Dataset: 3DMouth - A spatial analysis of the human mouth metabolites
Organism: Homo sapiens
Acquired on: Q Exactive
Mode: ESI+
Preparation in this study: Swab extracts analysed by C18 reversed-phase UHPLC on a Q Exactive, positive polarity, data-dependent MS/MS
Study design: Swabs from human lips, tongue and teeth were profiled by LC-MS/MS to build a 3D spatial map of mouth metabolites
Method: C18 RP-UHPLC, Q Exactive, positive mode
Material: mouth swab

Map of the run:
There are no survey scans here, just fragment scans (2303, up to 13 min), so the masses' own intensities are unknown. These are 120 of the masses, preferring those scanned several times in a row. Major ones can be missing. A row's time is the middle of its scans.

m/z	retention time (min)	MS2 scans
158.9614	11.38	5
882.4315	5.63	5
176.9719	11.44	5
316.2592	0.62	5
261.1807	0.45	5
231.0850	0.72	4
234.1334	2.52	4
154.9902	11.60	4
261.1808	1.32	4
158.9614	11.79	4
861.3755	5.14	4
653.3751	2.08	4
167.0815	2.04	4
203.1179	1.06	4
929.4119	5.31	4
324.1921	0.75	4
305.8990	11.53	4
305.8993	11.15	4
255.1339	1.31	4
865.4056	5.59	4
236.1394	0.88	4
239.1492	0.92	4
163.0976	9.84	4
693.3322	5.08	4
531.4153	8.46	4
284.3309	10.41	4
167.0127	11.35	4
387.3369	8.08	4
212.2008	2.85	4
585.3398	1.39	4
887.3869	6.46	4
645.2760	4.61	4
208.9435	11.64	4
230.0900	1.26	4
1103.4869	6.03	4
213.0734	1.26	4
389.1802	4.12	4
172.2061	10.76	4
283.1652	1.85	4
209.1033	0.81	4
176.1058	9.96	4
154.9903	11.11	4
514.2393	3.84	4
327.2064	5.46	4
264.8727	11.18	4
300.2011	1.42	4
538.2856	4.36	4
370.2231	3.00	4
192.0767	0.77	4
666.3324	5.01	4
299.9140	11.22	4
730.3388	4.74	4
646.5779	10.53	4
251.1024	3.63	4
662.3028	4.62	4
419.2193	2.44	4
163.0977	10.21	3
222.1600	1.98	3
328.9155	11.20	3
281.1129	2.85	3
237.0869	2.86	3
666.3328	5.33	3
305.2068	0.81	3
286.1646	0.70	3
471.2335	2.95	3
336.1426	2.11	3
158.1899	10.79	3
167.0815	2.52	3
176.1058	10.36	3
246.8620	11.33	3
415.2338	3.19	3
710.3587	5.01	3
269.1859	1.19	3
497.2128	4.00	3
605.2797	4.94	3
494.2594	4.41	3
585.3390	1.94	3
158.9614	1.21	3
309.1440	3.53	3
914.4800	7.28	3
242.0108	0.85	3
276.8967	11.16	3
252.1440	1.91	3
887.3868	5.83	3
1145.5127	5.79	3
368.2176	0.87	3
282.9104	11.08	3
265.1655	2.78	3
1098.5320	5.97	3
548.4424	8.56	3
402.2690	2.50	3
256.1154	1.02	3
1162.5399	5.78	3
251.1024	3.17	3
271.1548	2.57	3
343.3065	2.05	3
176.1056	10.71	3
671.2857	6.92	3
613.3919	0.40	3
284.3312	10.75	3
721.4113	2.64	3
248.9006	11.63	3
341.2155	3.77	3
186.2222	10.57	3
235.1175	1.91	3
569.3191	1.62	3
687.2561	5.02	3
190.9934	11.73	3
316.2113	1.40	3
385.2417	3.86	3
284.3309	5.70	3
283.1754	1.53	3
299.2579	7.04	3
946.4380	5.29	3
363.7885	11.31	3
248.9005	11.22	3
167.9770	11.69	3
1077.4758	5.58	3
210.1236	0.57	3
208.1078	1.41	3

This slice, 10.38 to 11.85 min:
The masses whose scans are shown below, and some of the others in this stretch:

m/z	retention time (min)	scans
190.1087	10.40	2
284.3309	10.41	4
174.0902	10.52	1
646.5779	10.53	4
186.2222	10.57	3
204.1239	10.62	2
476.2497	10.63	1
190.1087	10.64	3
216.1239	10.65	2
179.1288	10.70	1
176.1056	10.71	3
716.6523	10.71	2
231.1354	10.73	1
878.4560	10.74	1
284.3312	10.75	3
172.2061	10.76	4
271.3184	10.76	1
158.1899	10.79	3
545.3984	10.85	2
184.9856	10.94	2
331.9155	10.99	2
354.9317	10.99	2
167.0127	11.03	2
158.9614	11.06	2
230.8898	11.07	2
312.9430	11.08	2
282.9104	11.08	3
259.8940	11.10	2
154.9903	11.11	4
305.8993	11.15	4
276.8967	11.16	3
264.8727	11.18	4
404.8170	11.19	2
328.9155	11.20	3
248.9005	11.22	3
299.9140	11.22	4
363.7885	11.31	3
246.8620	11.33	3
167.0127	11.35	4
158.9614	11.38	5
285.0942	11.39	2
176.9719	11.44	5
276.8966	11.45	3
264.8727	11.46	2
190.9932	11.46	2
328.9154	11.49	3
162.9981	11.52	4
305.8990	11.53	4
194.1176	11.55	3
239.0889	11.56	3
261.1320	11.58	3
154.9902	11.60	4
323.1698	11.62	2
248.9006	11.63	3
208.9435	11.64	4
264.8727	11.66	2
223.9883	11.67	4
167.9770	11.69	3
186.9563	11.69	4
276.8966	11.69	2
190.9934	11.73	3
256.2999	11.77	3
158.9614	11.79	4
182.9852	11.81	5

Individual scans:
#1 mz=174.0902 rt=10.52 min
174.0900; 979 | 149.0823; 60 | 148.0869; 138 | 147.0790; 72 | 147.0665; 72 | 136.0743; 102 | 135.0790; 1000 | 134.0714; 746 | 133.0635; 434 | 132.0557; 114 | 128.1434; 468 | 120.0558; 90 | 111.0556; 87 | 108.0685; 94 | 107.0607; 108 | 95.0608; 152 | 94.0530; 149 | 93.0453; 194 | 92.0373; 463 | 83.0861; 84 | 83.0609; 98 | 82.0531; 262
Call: Low-mass fragments fit 83.0861 C6H11+.

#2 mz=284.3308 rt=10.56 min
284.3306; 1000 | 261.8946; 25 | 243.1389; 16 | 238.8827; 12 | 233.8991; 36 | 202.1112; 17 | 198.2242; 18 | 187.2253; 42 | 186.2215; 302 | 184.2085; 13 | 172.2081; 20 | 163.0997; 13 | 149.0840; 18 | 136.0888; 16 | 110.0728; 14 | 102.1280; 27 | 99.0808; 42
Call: Ion formula probably C19H42N+. A better scan would help confirm this.
Peak formulas, by exact mass:
- m/z 284.3306 C19H42N+ (precursor)
- m/z 186.2215 C12H28N+ (loss of C7H14)
- m/z 102.1280 C6H16N+ (loss of C13H26)

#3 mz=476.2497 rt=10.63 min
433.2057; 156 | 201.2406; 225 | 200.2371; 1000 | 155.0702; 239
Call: Candidate ion formulas, none certain: C22H38NO10+ 0.30.

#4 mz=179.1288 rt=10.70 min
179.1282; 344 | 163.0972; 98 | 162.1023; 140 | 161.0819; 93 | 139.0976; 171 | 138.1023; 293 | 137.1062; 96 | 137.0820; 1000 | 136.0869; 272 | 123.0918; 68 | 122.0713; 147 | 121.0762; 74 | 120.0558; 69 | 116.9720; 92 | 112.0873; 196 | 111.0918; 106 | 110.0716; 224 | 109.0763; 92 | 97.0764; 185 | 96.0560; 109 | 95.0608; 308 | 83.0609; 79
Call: Ion formula C9H15N4+; adduct and structure open. A better scan would help confirm this.
Peak formulas, by exact mass:
- m/z 179.1282 C9H15N4+ (precursor)
- m/z 163.0972 C8H11N4+ (loss of CH4)
- m/z 162.1023 C9H12N3+ (loss of NH3)
- m/z 139.0976 C6H11N4+ (loss of C3H4)
- m/z 138.1023 C7H12N3+ (loss of C2H3N)
- m/z 137.0820 C6H9N4+ (loss of C3H6)
- m/z 136.0869 C7H10N3+ (loss of C2H5N)
- m/z 123.0918 C7H11N2+ (loss of C2H4N2)
- m/z 122.0713 C6H8N3+ (loss of C3H7N)
- m/z 121.0762 C7H9N2+ (loss of C2H6N2)
- m/z 120.0558 C6H6N3+ (loss of C3H9N)
- m/z 112.0873 C5H10N3+ (loss of C4H5N)
- m/z 111.0918 C6H11N2+ (loss of C3H4N2)
- m/z 110.0716 C5H8N3+ (loss of C4H7N)
- m/z 109.0763 C6H9N2+ (loss of C3H6N2)
- m/z 97.0764 C5H9N2+ (loss of C4H6N2)
- m/z 96.0560 C4H6N3+ (loss of C5H9N)
- m/z 95.0608 C5H7N2+ (loss of C4H8N2)
- m/z 83.0609 C4H7N2+ (loss of C5H8N2)

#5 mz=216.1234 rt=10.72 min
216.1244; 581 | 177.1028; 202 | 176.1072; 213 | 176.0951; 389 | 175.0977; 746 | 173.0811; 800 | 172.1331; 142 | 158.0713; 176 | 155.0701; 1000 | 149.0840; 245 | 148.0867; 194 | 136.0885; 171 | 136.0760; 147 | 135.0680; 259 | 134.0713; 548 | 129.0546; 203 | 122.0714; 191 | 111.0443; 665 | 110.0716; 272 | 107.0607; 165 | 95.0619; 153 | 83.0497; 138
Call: Ion formula probably C9H15N5Na+. This ion alone may not settle the call.
Peak formulas, by exact mass:
- m/z 216.1244 C9H15N5Na+ (precursor)
- m/z 175.0977 C9H11N4+
- m/z 173.0811 C7H10N4Na+ (loss of C2H5N)
- m/z 148.0867 C8H10N3+ (loss of CH5N2Na)
- m/z 136.0885 C7H10N3+ (loss of C2H5N2Na)
- m/z 135.0680 C6H7N4+ (loss of C3H8NNa)
- m/z 134.0713 C7H8N3+ (loss of C2H7N2Na)
- m/z 122.0714 C6H8N3+ (loss of C3H7N2Na)
- m/z 110.0716 C5H8N3+ (loss of C4H7N2Na)
- m/z 107.0607 C6H7N2+ (loss of C3H8N3Na)
- m/z 95.0619 C5H7N2+ (loss of C4H8N3Na)

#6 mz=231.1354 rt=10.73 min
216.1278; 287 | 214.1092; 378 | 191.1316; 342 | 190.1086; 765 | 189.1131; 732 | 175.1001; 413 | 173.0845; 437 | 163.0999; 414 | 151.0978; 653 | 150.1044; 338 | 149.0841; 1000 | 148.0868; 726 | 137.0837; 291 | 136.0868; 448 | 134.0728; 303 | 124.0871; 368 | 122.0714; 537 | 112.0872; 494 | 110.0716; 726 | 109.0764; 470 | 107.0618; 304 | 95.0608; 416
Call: Neutral losses: NH3 to 214.1092. Low-mass fragments fit 109.0764 C6H9N2+, 95.0608 C5H7N2+. Candidate ion formulas, none certain: C10H19N2O4+ 0.27.

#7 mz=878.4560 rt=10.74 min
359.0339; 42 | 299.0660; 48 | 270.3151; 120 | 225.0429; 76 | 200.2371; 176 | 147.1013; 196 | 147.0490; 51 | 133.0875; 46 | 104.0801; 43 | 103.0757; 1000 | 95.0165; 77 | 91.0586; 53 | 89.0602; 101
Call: Ion formula probably C38H72NO21+.
Peak formulas, by exact mass:
- m/z 270.3151 C18H40N+
- m/z 200.2371 C13H30N+
- m/z 147.1013 C7H15O3+
- m/z 133.0875 C6H13O3+
- m/z 103.0757 C5H11O2+
- m/z 89.0602 C4H9O2+
Structure candidates for C38H71NO21 [M+H]+, most likely first:
- COCCOCCOCCOCCOCCOCCOCCOCCOCCOCCOCCOCCOCCOCCOCCOCCOC(=O)ON1C(=O)CCC1=O (0.13)
- something else (0.87)

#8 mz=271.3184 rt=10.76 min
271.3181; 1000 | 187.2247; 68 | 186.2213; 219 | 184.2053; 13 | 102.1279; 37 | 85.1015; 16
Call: Ion formula C18H40N+; adduct and structure open. The selected precursor is its M+1 isotope peak.

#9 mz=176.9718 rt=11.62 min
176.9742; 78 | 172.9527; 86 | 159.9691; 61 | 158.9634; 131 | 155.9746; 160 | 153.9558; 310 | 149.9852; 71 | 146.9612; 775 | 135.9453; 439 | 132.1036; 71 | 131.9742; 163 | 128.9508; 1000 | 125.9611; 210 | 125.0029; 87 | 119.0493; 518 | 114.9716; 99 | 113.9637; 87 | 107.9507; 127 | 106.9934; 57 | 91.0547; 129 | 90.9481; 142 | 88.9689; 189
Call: Likely inorganic or metal-containing ion.

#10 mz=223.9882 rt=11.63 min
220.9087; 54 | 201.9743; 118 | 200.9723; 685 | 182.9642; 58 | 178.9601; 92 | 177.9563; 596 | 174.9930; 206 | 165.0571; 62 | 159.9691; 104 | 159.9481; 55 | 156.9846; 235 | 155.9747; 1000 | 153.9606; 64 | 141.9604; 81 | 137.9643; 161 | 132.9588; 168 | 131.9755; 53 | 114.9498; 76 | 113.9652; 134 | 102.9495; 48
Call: Likely inorganic or metal-containing ion.

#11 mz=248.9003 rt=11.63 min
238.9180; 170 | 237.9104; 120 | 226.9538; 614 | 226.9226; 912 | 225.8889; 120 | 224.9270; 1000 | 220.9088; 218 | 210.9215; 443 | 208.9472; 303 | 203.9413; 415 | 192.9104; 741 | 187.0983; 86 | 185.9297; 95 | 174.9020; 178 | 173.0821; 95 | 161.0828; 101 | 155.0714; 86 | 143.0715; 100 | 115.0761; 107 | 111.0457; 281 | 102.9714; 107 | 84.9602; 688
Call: Likely inorganic or metal-containing ion.

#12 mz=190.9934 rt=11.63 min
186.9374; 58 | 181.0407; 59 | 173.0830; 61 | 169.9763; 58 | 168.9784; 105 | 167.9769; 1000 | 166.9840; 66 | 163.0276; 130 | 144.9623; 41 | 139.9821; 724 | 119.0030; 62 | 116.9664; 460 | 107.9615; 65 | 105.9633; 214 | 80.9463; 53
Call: Likely inorganic or metal-containing ion.

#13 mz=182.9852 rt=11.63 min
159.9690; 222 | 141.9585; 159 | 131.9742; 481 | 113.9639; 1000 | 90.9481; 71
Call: Likely inorganic or metal-containing ion.

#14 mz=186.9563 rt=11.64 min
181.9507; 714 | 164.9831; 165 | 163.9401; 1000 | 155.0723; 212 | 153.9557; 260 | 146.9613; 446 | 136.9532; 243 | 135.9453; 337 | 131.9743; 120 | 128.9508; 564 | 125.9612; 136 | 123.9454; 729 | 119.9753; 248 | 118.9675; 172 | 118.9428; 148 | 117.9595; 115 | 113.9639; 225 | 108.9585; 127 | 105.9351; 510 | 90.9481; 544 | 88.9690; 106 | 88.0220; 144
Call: Likely inorganic or metal-containing ion.

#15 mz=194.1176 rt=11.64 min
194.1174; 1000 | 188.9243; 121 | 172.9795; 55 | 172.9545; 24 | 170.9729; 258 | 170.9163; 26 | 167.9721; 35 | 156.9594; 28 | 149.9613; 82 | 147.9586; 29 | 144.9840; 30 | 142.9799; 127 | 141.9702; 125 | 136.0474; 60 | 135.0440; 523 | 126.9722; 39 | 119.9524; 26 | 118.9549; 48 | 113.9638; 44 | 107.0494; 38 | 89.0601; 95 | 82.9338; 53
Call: Ion formula C11H16NO2+; adduct and structure open.

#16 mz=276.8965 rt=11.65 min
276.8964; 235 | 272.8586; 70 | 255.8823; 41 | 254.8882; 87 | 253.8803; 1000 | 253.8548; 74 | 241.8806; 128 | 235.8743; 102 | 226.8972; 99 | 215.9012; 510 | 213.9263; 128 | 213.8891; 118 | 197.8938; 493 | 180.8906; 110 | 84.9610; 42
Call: Likely inorganic or metal-containing ion.

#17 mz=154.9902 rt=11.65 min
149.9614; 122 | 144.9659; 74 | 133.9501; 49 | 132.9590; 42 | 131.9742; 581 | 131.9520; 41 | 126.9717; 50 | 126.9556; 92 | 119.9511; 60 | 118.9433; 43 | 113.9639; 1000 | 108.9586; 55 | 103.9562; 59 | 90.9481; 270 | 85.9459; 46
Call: Likely inorganic or metal-containing ion.

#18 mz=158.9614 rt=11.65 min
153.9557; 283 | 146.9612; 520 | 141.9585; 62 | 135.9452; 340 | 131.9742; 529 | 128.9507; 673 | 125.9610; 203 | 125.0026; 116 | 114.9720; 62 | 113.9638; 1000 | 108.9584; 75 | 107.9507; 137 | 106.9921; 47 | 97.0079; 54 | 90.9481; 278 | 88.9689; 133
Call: Likely salt cluster ion.

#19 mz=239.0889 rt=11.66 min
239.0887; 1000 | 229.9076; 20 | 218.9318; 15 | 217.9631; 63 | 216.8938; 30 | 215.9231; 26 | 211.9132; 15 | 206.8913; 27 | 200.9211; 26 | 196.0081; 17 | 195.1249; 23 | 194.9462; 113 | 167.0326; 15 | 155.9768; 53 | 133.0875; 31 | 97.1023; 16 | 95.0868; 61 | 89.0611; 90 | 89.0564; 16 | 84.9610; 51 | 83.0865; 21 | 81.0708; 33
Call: Likely inorganic or metal-containing ion. A better scan would help confirm this.

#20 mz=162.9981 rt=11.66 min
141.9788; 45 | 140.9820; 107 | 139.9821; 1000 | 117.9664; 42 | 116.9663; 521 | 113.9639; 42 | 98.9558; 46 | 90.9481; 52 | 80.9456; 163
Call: Likely inorganic or metal-containing ion.

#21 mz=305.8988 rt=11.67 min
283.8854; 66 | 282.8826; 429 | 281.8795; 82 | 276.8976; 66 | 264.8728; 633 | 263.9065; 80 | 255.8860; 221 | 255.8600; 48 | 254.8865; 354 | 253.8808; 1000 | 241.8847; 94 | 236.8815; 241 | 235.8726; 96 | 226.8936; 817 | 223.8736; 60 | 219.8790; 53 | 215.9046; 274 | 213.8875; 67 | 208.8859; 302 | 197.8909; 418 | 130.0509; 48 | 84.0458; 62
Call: Likely inorganic or metal-containing ion.

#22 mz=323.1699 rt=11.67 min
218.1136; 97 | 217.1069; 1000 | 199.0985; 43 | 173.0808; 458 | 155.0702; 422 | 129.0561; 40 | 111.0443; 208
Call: [M+H]+ of C14H26O8, probably bis[2-(2-hydroxyethoxy)ethyl] hexanedioate, O=C(CCCCC(=O)OCCOCCO)OCCOCCO. Likely class: Fatty Acyls.
Peak formulas, by exact mass:
- m/z 217.1069 C10H17O5+ (piece *C(=O)CCCCC(=O)OCCOCCO)
- m/z 173.0808 C8H13O4+ (loss of C6H14O4)
- m/z 129.0561 C6H9O3+ (loss of C8H18O5)
- m/z 111.0443 C6H7O2+
Structure candidates for C14H26O8 [M+H]+, most likely first:
- bis[2-(2-hydroxyethoxy)ethyl] hexanedioate, O=C(CCCCC(=O)OCCOCCO)OCCOCCO (0.74)
- something else (0.26)

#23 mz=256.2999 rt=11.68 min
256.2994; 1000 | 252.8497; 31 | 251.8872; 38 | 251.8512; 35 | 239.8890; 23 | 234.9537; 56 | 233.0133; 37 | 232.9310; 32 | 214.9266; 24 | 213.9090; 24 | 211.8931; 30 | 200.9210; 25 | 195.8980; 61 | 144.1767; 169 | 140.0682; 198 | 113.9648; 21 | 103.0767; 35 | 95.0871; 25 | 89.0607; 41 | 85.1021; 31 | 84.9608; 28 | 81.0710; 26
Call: Ion formula probably C17H38N+.

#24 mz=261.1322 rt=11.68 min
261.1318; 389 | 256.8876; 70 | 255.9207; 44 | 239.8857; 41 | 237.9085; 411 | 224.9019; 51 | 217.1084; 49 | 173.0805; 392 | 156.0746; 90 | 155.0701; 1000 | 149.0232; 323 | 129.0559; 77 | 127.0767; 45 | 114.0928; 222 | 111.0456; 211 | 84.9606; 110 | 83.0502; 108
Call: Likely magnesium adduct ion: MgC12H19N3O2+.

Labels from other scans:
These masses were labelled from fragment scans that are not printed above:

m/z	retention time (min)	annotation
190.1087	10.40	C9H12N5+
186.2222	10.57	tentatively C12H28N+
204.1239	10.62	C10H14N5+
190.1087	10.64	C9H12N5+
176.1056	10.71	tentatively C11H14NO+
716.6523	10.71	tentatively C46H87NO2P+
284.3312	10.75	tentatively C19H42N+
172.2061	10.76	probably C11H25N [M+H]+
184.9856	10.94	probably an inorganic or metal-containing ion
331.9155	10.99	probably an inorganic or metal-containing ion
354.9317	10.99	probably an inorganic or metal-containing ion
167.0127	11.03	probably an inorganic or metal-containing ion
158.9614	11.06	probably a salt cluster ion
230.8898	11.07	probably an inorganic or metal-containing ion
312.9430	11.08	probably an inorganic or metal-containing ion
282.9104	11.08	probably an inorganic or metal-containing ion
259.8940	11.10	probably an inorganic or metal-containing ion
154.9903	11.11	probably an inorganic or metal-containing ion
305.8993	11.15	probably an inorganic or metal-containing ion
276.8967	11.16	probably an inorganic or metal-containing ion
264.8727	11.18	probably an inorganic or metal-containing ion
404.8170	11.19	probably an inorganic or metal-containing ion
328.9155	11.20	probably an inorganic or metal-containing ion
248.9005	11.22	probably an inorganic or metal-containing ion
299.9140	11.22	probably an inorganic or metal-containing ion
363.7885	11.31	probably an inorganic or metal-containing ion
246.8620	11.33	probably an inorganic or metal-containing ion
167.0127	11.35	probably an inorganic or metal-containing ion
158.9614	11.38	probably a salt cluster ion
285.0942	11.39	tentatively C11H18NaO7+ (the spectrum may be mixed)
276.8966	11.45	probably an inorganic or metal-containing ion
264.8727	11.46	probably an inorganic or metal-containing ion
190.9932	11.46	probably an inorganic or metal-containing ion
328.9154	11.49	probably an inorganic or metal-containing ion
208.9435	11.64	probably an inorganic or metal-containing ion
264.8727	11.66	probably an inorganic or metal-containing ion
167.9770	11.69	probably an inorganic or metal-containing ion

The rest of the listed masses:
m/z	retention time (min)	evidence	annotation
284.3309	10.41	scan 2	tentatively C19H42N+
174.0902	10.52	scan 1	unknown
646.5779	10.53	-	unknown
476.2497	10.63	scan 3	unknown
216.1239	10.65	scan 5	tentatively C9H15N5Na+
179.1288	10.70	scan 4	probably C9H15N4+
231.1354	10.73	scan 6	unknown
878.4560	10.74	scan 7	tentatively C38H72NO21+
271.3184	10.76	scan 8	perhaps an isotope peak of C18H40N+
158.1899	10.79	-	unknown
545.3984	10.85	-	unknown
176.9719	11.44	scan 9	probably an inorganic or metal-containing ion
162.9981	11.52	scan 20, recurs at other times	probably an inorganic or metal-containing ion (perhaps background, or a peak's tail)
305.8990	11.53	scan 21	probably an inorganic or metal-containing ion
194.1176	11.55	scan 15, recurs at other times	probably C11H16NO2+ (perhaps background, or a peak's tail)
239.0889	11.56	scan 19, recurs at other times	probably an inorganic or metal-containing ion (perhaps background, or a peak's tail)
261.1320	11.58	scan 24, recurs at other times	probably a magnesium adduct ion (perhaps background, or a peak's tail)
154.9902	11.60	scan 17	probably an inorganic or metal-containing ion
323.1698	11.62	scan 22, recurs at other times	likely bis[2-(2-hydroxyethoxy)ethyl] hexanedioate, C14H26O8 [M+H]+, usually a lab contaminant (perhaps background, or a peak's tail)
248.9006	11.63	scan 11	probably an inorganic or metal-containing ion
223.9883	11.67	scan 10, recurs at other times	probably an inorganic or metal-containing ion (perhaps background, or a peak's tail)
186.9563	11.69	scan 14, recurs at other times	probably an inorganic or metal-containing ion (perhaps background, or a peak's tail)
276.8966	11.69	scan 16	probably an inorganic or metal-containing ion
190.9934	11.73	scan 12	probably an inorganic or metal-containing ion
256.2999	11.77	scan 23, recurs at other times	tentatively C17H38N+ (perhaps background, or a peak's tail)
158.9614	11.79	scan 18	probably a salt cluster ion
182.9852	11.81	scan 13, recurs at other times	probably an inorganic or metal-containing ion (perhaps background, or a peak's tail)